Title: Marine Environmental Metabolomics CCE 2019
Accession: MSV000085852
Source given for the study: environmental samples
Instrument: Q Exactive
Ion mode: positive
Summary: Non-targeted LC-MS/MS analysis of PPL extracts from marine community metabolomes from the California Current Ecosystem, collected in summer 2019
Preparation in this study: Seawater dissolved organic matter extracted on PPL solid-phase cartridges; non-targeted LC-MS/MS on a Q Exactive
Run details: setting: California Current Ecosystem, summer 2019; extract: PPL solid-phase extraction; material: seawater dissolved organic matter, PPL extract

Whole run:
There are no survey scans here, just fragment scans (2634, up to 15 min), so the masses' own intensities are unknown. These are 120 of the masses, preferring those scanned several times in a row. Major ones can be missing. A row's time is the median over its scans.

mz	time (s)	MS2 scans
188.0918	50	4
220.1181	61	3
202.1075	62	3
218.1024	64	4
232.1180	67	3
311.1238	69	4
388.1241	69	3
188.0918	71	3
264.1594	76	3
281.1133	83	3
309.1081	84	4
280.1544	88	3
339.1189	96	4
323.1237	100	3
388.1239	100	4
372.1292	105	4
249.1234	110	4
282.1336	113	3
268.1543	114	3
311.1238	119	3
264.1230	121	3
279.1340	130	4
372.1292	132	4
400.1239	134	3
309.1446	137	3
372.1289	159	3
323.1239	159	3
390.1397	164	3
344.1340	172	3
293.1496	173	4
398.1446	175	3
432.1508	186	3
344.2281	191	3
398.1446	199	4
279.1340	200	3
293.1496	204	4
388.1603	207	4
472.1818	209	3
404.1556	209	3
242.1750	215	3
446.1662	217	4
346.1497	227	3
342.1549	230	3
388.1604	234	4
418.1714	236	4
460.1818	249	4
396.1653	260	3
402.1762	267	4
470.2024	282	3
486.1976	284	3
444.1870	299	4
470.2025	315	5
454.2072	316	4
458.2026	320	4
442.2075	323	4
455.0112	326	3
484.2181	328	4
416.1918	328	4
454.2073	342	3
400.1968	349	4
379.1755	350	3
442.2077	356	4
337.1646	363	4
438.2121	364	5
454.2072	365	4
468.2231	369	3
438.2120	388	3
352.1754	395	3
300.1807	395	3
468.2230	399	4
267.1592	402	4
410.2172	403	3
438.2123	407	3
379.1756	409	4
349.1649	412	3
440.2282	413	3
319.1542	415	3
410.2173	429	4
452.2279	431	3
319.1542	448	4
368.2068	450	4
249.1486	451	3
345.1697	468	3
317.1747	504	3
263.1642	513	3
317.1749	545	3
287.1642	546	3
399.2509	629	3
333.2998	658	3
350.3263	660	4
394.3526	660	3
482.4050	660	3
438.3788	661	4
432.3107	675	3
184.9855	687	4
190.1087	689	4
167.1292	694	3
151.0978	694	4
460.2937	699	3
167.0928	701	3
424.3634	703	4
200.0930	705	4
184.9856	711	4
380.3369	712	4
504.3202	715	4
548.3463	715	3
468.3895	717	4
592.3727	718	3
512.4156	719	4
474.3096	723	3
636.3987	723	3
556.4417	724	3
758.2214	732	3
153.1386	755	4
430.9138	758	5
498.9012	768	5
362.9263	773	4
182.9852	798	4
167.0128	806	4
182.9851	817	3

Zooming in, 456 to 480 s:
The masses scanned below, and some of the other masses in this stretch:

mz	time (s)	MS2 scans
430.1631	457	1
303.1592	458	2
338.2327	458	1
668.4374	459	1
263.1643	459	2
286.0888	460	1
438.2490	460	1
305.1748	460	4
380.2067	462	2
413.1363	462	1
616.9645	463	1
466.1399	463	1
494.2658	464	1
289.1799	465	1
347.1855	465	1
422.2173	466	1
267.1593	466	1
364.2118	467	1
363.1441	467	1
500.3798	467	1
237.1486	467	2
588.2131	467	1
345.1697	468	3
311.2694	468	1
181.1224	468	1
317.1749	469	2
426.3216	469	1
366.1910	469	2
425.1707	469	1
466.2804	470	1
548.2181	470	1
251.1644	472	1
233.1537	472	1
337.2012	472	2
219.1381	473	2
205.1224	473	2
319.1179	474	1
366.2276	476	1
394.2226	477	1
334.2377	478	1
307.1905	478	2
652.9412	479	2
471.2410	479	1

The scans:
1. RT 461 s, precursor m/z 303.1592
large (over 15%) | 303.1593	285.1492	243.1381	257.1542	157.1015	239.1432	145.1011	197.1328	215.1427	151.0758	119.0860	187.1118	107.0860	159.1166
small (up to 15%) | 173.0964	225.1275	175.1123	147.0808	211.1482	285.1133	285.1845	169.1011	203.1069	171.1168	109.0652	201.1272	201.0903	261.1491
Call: Ion formula C18H23O4+; adduct and structure open.
Peak formulas, by exact mass:
  m/z 107.0860 C8H11+
  m/z 109.0652 C7H9O+
  m/z 119.0860 C9H11+
  m/z 147.0808 C10H11O+
  m/z 151.0758 C9H11O2+
  m/z 157.1015 C12H13+
  m/z 159.1166 C12H15+
  m/z 169.1011 C13H13+
  m/z 171.1168 C13H15+
  m/z 173.0964 C12H13O+
  m/z 175.1123 C12H15O+
  m/z 187.1118 C13H15O+
  m/z 197.1328 C15H17+
  m/z 201.1272 C14H17O+
  m/z 203.1069 C13H15O2+
  m/z 211.1482 C16H19+ (loss of C2H4O4)
  m/z 225.1275 C16H17O+ (loss of C2H6O3)
  m/z 239.1432 C17H19O+ (loss of CH2O2 + H2O)
  m/z 243.1381 C16H19O2+ (loss of C2H4O2)
  m/z 257.1542 C17H21O2+ (loss of CH2O2)
  m/z 261.1491 C16H21O3+ (loss of C2H2O)
  m/z 285.1492 C18H21O3+ (loss of H2O)
  m/z 303.1593 precursor

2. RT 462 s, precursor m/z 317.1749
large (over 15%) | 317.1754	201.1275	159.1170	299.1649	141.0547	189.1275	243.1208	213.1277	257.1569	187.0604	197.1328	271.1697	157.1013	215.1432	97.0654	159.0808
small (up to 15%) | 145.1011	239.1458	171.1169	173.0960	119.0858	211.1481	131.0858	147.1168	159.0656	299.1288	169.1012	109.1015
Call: Ion formula C19H25O4+; adduct and structure open.
Peak formulas, by exact mass:
  m/z 97.0654 C6H9O+
  m/z 109.1015 C8H13+
  m/z 119.0858 C9H11+
  m/z 131.0858 C10H11+
  m/z 141.0547 C7H9O3+
  m/z 147.1168 C11H15+
  m/z 157.1013 C12H13+
  m/z 159.0656 C7H11O4+
  m/z 159.0808 C11H11O+
  m/z 159.1170 C12H15+
  m/z 169.1012 C13H13+
  m/z 171.1169 C13H15+
  m/z 173.0960 C12H13O+
  m/z 189.1275 C13H17O+
  m/z 197.1328 C15H17+
  m/z 201.1275 C14H17O+
  m/z 211.1481 C16H19+
  m/z 213.1277 C15H17O+
  m/z 215.1432 C15H19O+
  m/z 271.1697 C18H23O2+ (loss of CH2O2)
  m/z 299.1649 C19H23O3+ (loss of H2O)
  m/z 317.1754 precursor

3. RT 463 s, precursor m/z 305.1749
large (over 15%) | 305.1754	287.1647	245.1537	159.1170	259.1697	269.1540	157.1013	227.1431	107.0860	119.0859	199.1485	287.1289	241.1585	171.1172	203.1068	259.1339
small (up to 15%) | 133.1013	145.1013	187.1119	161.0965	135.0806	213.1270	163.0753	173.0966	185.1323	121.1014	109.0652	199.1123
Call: Ion formula C18H25O4+; adduct and structure open.
Peak formulas, by exact mass:
  m/z 107.0860 C8H11+
  m/z 109.0652 C7H9O+
  m/z 119.0859 C9H11+
  m/z 121.1014 C9H13+
  m/z 135.0806 C9H11O+
  m/z 157.1013 C12H13+
  m/z 159.1170 C12H15+
  m/z 161.0965 C11H13O+
  m/z 163.0753 C10H11O2+
  m/z 171.1172 C13H15+
  m/z 173.0966 C12H13O+
  m/z 185.1323 C14H17+
  m/z 187.1119 C13H15O+
  m/z 199.1123 C14H15O+
  m/z 199.1485 C15H19+
  m/z 203.1068 C13H15O2+
  m/z 227.1431 C16H19O+ (loss of C2H6O3)
  m/z 245.1537 C16H21O2+ (loss of C2H4O2)
  m/z 259.1339 C16H19O3+ (loss of C2H6O)
  m/z 259.1697 C17H23O2+ (loss of CH2O2)
  m/z 269.1540 C18H21O2+ (loss of 2 H2O)
  m/z 287.1647 C18H23O3+ (loss of H2O)
  m/z 305.1754 precursor

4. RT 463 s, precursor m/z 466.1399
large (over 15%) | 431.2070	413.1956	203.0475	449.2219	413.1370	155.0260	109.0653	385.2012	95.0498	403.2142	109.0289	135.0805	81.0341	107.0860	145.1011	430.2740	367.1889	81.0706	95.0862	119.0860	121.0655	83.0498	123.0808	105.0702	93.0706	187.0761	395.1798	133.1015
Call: Small ions: 123.0808 C8H11O+, 121.0655 C8H9O+, 119.0860 C9H11+, 109.0653 C7H9O+, 109.0289 C6H5O2+, 107.0860 C8H11+, 105.0702 C8H9+, 95.0862 C7H11+, 95.0498 C6H7O+, 93.0706 C7H9+, 83.0498 C5H7O+, 81.0706 C6H9+, 81.0341 C5H5O+.

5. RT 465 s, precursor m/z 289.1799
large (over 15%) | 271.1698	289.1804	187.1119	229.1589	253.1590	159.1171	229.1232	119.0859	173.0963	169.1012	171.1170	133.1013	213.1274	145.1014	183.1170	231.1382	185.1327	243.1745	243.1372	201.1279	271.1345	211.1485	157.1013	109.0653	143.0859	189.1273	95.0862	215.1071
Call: Ion formula C18H25O3+; adduct and structure open.
Peak formulas, by exact mass:
  m/z 95.0862 C7H11+
  m/z 109.0653 C7H9O+
  m/z 119.0859 C9H11+
  m/z 143.0859 C11H11+
  m/z 157.1013 C12H13+
  m/z 159.1171 C12H15+
  m/z 169.1012 C13H13+
  m/z 171.1170 C13H15+
  m/z 173.0963 C12H13O+
  m/z 183.1170 C14H15+
  m/z 185.1327 C14H17+
  m/z 187.1119 C13H15O+
  m/z 189.1273 C13H17O+
  m/z 201.1279 C14H17O+ (loss of C4H8O2)
  m/z 211.1485 C16H19+ (loss of C2H6O3)
  m/z 213.1274 C15H17O+ (loss of C3H8O2)
  m/z 215.1071 C14H15O2+ (loss of C4H10O)
  m/z 229.1232 C15H17O2+ (loss of C3H8O)
  m/z 229.1589 C16H21O+ (loss of C2H4O2)
  m/z 231.1382 C15H19O2+ (loss of C3H6O)
  m/z 243.1745 C17H23O+ (loss of CH2O2)
  m/z 253.1590 C18H21O+ (loss of 2 H2O)
  m/z 271.1698 C18H23O2+ (loss of H2O)
  m/z 289.1804 precursor

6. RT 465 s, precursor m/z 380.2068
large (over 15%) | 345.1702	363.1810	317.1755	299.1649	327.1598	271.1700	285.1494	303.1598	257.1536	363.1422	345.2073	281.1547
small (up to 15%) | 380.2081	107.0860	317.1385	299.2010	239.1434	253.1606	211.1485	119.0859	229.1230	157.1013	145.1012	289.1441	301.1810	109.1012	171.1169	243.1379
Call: Likely formula C20H26O6 ([M+NH4]+, ion C20H30NO6+).
Peak formulas, by exact mass:
  m/z 107.0860 C8H11+
  m/z 109.1012 C8H13+
  m/z 119.0859 C9H11+
  m/z 157.1013 C12H13+
  m/z 171.1169 C13H15+
  m/z 211.1485 C16H19+
  m/z 229.1230 C15H17O2+
  m/z 239.1434 C17H19O+
  m/z 243.1379 C16H19O2+
  m/z 257.1536 C17H21O2+
  m/z 271.1700 C18H23O2+
  m/z 281.1547 C19H21O2+
  m/z 285.1494 C18H21O3+
  m/z 289.1441 C17H21O4+ (loss of C3H9NO2)
  m/z 299.1649 C19H23O3+
  m/z 301.1810 C19H25O3+ (loss of CH5NO3)
  m/z 303.1598 C18H23O4+ (loss of C2H7NO2)
  m/z 317.1385 C18H21O5+
  m/z 317.1755 C19H25O4+ (loss of CH5NO2)
  m/z 327.1598 C20H23O4+ (loss of 2 H2O + NH3)
  m/z 345.1702 C20H25O5+ (loss of H2O + NH3)
  m/z 363.1810 C20H27O6+ (loss of NH3)
  m/z 380.2081 precursor

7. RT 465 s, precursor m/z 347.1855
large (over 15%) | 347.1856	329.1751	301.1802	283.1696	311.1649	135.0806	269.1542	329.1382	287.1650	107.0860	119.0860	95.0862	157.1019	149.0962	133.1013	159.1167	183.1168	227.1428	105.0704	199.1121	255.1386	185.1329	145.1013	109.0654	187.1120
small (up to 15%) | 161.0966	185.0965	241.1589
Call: Ion formula C20H27O5+; adduct and structure open.
Peak formulas, by exact mass:
  m/z 95.0862 C7H11+
  m/z 105.0704 C8H9+
  m/z 107.0860 C8H11+
  m/z 109.0654 C7H9O+
  m/z 119.0860 C9H11+
  m/z 135.0806 C9H11O+
  m/z 149.0962 C10H13O+
  m/z 157.1019 C12H13+
  m/z 159.1167 C12H15+
  m/z 161.0966 C11H13O+
  m/z 183.1168 C14H15+
  m/z 185.0965 C13H13O+
  m/z 185.1329 C14H17+
  m/z 187.1120 C13H15O+
  m/z 199.1121 C14H15O+
  m/z 241.1589 C17H21O+
  m/z 255.1386 C17H19O2+ (loss of C3H8O3)
  m/z 269.1542 C18H21O2+ (loss of C2H6O3)
  m/z 283.1696 C19H23O2+ (loss of CH2O2 + H2O)
  m/z 287.1650 C18H23O3+ (loss of C2H4O2)
  m/z 301.1802 C19H25O3+ (loss of CH2O2)
  m/z 311.1649 C20H23O3+ (loss of 2 H2O)
  m/z 329.1751 C20H25O4+ (loss of H2O)
  m/z 347.1856 precursor

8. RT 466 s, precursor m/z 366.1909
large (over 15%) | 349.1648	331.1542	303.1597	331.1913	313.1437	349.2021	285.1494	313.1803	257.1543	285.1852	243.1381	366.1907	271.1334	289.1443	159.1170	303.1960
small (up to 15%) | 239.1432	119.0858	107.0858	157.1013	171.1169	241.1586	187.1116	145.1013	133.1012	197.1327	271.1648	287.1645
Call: Likely formula C19H24O6 ([M+NH4]+, ion C19H28NO6+).
Peak formulas, by exact mass:
  m/z 107.0858 C8H11+
  m/z 119.0858 C9H11+
  m/z 157.1013 C12H13+
  m/z 159.1170 C12H15+
  m/z 171.1169 C13H15+
  m/z 187.1116 C13H15O+
  m/z 197.1327 C15H17+
  m/z 239.1432 C17H19O+
  m/z 241.1586 C17H21O+
  m/z 243.1381 C16H19O2+
  m/z 257.1543 C17H21O2+
  m/z 271.1334 C17H19O3+
  m/z 285.1494 C18H21O3+
  m/z 287.1645 C18H23O3+ (loss of CH5NO3)
  m/z 289.1443 C17H21O4+ (loss of C2H7NO2)
  m/z 303.1597 C18H23O4+ (loss of CH5NO2)
  m/z 313.1437 C19H21O4+ (loss of 2 H2O + NH3)
  m/z 331.1542 C19H23O5+ (loss of H2O + NH3)
  m/z 349.1648 C19H25O6+ (loss of NH3)
  m/z 366.1907 precursor

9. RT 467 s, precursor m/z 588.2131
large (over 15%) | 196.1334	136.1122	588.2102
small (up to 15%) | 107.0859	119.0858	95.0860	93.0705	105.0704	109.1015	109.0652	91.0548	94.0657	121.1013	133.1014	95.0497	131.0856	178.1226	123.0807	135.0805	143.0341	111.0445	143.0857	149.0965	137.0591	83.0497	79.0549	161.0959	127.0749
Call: Formula only (level 4): ion C22H38NO17+; adduct uncertain.
Peak formulas, by exact mass:
  m/z 93.0705 C7H9+
  m/z 95.0860 C7H11+
  m/z 105.0704 C8H9+
  m/z 107.0859 C8H11+
  m/z 109.1015 C8H13+
  m/z 119.0858 C9H11+
  m/z 136.1122 C9H14N+
  m/z 196.1334 C11H18NO2+
  m/z 588.2102 precursor

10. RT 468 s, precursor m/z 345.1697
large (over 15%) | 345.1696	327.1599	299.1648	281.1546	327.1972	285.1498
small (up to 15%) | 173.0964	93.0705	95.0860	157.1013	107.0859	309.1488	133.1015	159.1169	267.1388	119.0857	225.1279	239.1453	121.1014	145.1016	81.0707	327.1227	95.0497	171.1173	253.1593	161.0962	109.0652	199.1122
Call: Ion formula C20H25O5+; adduct and structure open.
Peak formulas, by exact mass:
  m/z 81.0707 C6H9+
  m/z 93.0705 C7H9+
  m/z 95.0497 C6H7O+
  m/z 95.0860 C7H11+
  m/z 107.0859 C8H11+
  m/z 109.0652 C7H9O+
  m/z 119.0857 C9H11+
  m/z 121.1014 C9H13+
  m/z 157.1013 C12H13+
  m/z 159.1169 C12H15+
  m/z 161.0962 C11H13O+
  m/z 171.1173 C13H15+
  m/z 173.0964 C12H13O+
  m/z 199.1122 C14H15O+
  m/z 225.1279 C16H17O+
  m/z 253.1593 C18H21O+ (loss of C2H4O4)
  m/z 267.1388 C18H19O2+ (loss of C2H6O3)
  m/z 281.1546 C19H21O2+ (loss of CH2O2 + H2O)
  m/z 285.1498 C18H21O3+ (loss of C2H4O2)
  m/z 299.1648 C19H23O3+ (loss of CH2O2)
  m/z 309.1488 C20H21O3+ (loss of 2 H2O)
  m/z 327.1599 C20H23O4+ (loss of H2O)
  m/z 345.1696 precursor

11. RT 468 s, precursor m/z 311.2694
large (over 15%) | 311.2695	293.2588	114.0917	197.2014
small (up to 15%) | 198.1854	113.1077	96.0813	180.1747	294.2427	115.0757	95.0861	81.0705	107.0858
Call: Ion formula C18H35N2O2+; adduct and structure open.
Ranked candidates for C18H34N2O2 [M+H]+:
  1,8-diazacycloicosane-2,9-dione, O=C1CCCCCCCCCCCNC(=O)CCCCCN1 0.43
  other 0.57
Peak formulas, by exact mass:
  m/z 96.0813 C6H10N+
  m/z 113.1077 C6H13N2+
  m/z 114.0917 C6H12NO+
  m/z 180.1747 C12H22N+
  m/z 197.2014 C12H25N2+
  m/z 198.1854 C12H24NO+
  m/z 293.2588 C18H33N2O+ (loss of H2O)
  m/z 311.2695 precursor

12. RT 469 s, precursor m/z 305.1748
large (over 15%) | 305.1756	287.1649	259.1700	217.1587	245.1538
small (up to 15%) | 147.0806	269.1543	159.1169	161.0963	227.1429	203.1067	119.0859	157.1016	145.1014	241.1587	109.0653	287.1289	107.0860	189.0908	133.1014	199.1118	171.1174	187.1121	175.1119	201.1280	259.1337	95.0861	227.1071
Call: Ion formula C18H25O4+; adduct and structure open.
Peak formulas, by exact mass:
  m/z 95.0861 C7H11+
  m/z 107.0860 C8H11+
  m/z 109.0653 C7H9O+
  m/z 119.0859 C9H11+
  m/z 147.0806 C10H11O+
  m/z 157.1016 C12H13+
  m/z 159.1169 C12H15+
  m/z 161.0963 C11H13O+
  m/z 171.1174 C13H15+
  m/z 175.1119 C12H15O+
  m/z 187.1121 C13H15O+
  m/z 189.0908 C12H13O2+
  m/z 199.1118 C14H15O+
  m/z 201.1280 C14H17O+
  m/z 203.1067 C13H15O2+
  m/z 217.1587 C15H21O+ (loss of C3H4O3)
  m/z 227.1071 C15H15O2+
  m/z 227.1429 C16H19O+ (loss of C2H6O3)
  m/z 241.1587 C17H21O+ (loss of CH2O2 + H2O)
  m/z 245.1538 C16H21O2+ (loss of C2H4O2)
  m/z 259.1337 C16H19O3+ (loss of C2H6O)
  m/z 259.1700 C17H23O2+ (loss of CH2O2)
  m/z 269.1543 C18H21O2+ (loss of 2 H2O)
  m/z 287.1649 C18H23O3+ (loss of H2O)
  m/z 305.1756 precursor

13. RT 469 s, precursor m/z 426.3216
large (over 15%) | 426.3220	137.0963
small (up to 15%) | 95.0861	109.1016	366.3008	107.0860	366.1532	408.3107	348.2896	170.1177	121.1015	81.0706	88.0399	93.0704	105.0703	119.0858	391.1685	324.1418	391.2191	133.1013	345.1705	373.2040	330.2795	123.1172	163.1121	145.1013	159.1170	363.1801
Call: Likely formula C24H43NO5 ([M+H]+, ion C24H44NO5+).
Peak formulas, by exact mass:
  m/z 81.0706 C6H9+
  m/z 88.0399 C3H6NO2+
  m/z 93.0704 C7H9+
  m/z 95.0861 C7H11+
  m/z 105.0703 C8H9+
  m/z 107.0860 C8H11+
  m/z 109.1016 C8H13+
  m/z 119.0858 C9H11+
  m/z 121.1015 C9H13+
  m/z 123.1172 C9H15+
  m/z 137.0963 C9H13O+
  m/z 159.1170 C12H15+
  m/z 163.1121 C11H15O+
  m/z 170.1177 C9H16NO2+
  m/z 330.2795 C22H36NO+
  m/z 366.3008 C22H40NO3+ (loss of C2H4O2)
  m/z 426.3220 precursor

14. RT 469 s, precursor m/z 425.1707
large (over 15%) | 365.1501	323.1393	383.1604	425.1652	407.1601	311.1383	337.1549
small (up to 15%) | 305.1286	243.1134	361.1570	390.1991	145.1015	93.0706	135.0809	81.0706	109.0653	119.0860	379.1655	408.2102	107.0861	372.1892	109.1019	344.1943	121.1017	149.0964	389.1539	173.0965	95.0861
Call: Likely formula C23H24N2O6 ([M+H]+, ion C23H25N2O6+).
Peak formulas, by exact mass:
  m/z 81.0706 C6H9+
  m/z 93.0706 C7H9+
  m/z 95.0861 C7H11+
  m/z 107.0861 C8H11+
  m/z 109.0653 C7H9O+
  m/z 109.1019 C8H13+
  m/z 119.0860 C9H11+
  m/z 121.1017 C9H13+
  m/z 135.0809 C9H11O+
  m/z 149.0964 C10H13O+
  m/z 173.0965 C12H13O+
  m/z 243.1134 C14H15N2O2+
  m/z 305.1286 C19H17N2O2+
  m/z 311.1383 C15H21NO6+•
  m/z 323.1393 C19H19N2O3+
  m/z 337.1549 C20H21N2O3+ (loss of C3H4O3)
  m/z 361.1570 C22H21N2O3+ (loss of CH2O2 + H2O)
  m/z 365.1501 C21H21N2O4+ (loss of C2H4O2)
  m/z 379.1655 C22H23N2O4+ (loss of CH2O2)
  m/z 383.1604 C21H23N2O5+ (loss of C2H2O)
  m/z 407.1601 C23H23N2O5+ (loss of H2O)

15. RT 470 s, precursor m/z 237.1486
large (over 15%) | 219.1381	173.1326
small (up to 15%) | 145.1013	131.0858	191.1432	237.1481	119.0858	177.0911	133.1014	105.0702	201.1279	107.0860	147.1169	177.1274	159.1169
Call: Likely formula C14H20O3 ([M+H]+, ion C14H21O3+).
Peak formulas, by exact mass:
  m/z 119.0858 C9H11+
  m/z 131.0858 C10H11+
  m/z 173.1326 C13H17+ (loss of CH2O2 + H2O)
  m/z 191.1432 C13H19O+ (loss of CH2O2)
  m/z 219.1381 C14H19O2+ (loss of H2O)
  m/z 237.1481 precursor

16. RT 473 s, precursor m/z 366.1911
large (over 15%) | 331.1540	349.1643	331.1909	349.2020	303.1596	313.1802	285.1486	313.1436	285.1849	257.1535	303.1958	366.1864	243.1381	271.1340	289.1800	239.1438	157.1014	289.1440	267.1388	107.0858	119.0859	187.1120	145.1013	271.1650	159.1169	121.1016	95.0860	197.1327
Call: Likely formula C19H24O6 ([M+NH4]+, ion C19H28NO6+).
Peak formulas, by exact mass:
  m/z 95.0860 C7H11+
  m/z 107.0858 C8H11+
  m/z 119.0859 C9H11+
  m/z 121.1016 C9H13+
  m/z 157.1014 C12H13+
  m/z 159.1169 C12H15+
  m/z 187.1120 C13H15O+
  m/z 197.1327 C15H17+
  m/z 239.1438 C17H19O+
  m/z 243.1381 C16H19O2+
  m/z 267.1388 C18H19O2+
  m/z 271.1340 C17H19O3+
  m/z 285.1486 C18H21O3+
  m/z 289.1440 C17H21O4+ (loss of C2H7NO2)
  m/z 289.1800 C18H25O3+ (loss of CH3NO3)
  m/z 303.1596 C18H23O4+ (loss of CH5NO2)
  m/z 313.1436 C19H21O4+ (loss of 2 H2O + NH3)
  m/z 331.1540 C19H23O5+ (loss of H2O + NH3)

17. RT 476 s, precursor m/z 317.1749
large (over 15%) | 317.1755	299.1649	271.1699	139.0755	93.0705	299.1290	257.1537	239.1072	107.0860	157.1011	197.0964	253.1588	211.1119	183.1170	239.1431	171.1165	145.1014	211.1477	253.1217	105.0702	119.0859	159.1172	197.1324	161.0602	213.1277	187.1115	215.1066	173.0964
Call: Ion formula C19H25O4+; adduct and structure open.
Peak formulas, by exact mass:
  m/z 93.0705 C7H9+
  m/z 105.0702 C8H9+
  m/z 107.0860 C8H11+
  m/z 119.0859 C9H11+
  m/z 139.0755 C8H11O2+
  m/z 157.1011 C12H13+
  m/z 159.1172 C12H15+
  m/z 161.0602 C10H9O2+
  m/z 171.1165 C13H15+
  m/z 173.0964 C12H13O+
  m/z 183.1170 C14H15+
  m/z 187.1115 C13H15O+
  m/z 197.0964 C14H13O+
  m/z 197.1324 C15H17+
  m/z 211.1119 C15H15O+
  m/z 213.1277 C15H17O+
  m/z 215.1066 C14H15O2+
  m/z 239.1072 C16H15O2+
  m/z 239.1431 C17H19O+ (loss of C2H6O3)
  m/z 253.1588 C18H21O+ (loss of CH2O2 + H2O)
  m/z 257.1537 C17H21O2+ (loss of C2H4O2)
  m/z 271.1699 C18H23O2+ (loss of CH2O2)
  m/z 299.1649 C19H23O3+ (loss of H2O)
  m/z 317.1755 precursor

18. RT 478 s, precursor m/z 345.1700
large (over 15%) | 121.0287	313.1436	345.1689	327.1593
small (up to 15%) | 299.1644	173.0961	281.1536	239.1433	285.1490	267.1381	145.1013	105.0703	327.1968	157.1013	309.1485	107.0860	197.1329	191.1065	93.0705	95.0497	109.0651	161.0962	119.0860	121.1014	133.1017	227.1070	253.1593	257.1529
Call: Ion formula C20H25O5+; adduct and structure open.
Peak formulas, by exact mass:
  m/z 93.0705 C7H9+
  m/z 95.0497 C6H7O+
  m/z 105.0703 C8H9+
  m/z 107.0860 C8H11+
  m/z 109.0651 C7H9O+
  m/z 119.0860 C9H11+
  m/z 121.0287 C7H5O2+
  m/z 121.1014 C9H13+
  m/z 157.1013 C12H13+
  m/z 161.0962 C11H13O+
  m/z 173.0961 C12H13O+
  m/z 191.1065 C12H15O2+
  m/z 197.1329 C15H17+
  m/z 227.1070 C15H15O2+
  m/z 239.1433 C17H19O+
  m/z 253.1593 C18H21O+ (loss of C2H4O4)
  m/z 267.1381 C18H19O2+ (loss of C2H6O3)
  m/z 281.1536 C19H21O2+ (loss of CH2O2 + H2O)
  m/z 285.1490 C18H21O3+ (loss of C2H4O2)
  m/z 299.1644 C19H23O3+ (loss of CH2O2)
  m/z 309.1485 C20H21O3+ (loss of 2 H2O)
  m/z 313.1436 C19H21O4+ (loss of CH4O)
  m/z 327.1593 C20H23O4+ (loss of H2O)
  m/z 345.1689 precursor

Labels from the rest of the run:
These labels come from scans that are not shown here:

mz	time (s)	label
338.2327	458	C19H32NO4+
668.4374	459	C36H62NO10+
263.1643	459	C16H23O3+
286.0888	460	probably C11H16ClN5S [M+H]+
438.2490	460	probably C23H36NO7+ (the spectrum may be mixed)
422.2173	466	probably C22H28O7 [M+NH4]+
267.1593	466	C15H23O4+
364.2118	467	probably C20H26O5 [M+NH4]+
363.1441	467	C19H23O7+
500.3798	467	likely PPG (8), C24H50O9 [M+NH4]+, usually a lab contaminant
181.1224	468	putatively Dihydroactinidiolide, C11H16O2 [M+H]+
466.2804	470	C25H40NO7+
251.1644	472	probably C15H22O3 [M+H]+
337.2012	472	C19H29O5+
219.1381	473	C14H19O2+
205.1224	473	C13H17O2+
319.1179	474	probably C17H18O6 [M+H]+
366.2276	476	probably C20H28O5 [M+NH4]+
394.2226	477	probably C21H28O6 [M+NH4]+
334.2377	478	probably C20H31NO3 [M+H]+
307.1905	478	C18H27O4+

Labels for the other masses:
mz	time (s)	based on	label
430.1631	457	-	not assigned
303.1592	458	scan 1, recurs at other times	C18H23O4+ (perhaps background, or a peak's tail)
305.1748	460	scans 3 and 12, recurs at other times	C18H25O4+ (perhaps background, or a peak's tail)
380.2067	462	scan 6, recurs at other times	probably C20H26O6 [M+NH4]+ (perhaps background, or a peak's tail)
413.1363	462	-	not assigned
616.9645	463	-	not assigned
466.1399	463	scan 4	not assigned
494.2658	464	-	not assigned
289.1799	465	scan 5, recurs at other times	C18H25O3+ (perhaps background, or a peak's tail)
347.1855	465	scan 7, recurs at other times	C20H27O5+ (perhaps background, or a peak's tail)
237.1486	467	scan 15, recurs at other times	probably C14H20O3 [M+H]+ (perhaps background, or a peak's tail)
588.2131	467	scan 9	C22H38NO17+
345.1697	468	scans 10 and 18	C20H25O5+
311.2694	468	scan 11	C18H35N2O2+
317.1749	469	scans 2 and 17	C19H25O4+
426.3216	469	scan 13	probably C24H43NO5 [M+H]+
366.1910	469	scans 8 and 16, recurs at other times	probably C19H24O6 [M+NH4]+ (perhaps background, or a peak's tail)
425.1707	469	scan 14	probably C23H24N2O6 [M+H]+
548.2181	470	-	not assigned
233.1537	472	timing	probably [M+H-H2O]+ of the molecule that gives 251.1644 (C15H22O3)
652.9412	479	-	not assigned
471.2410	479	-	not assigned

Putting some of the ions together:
- At 472 s, 2 masses probably come from one molecule, C15H22O3: 251.1644 [M+H]+ and 233.1537 [M+H-H2O]+.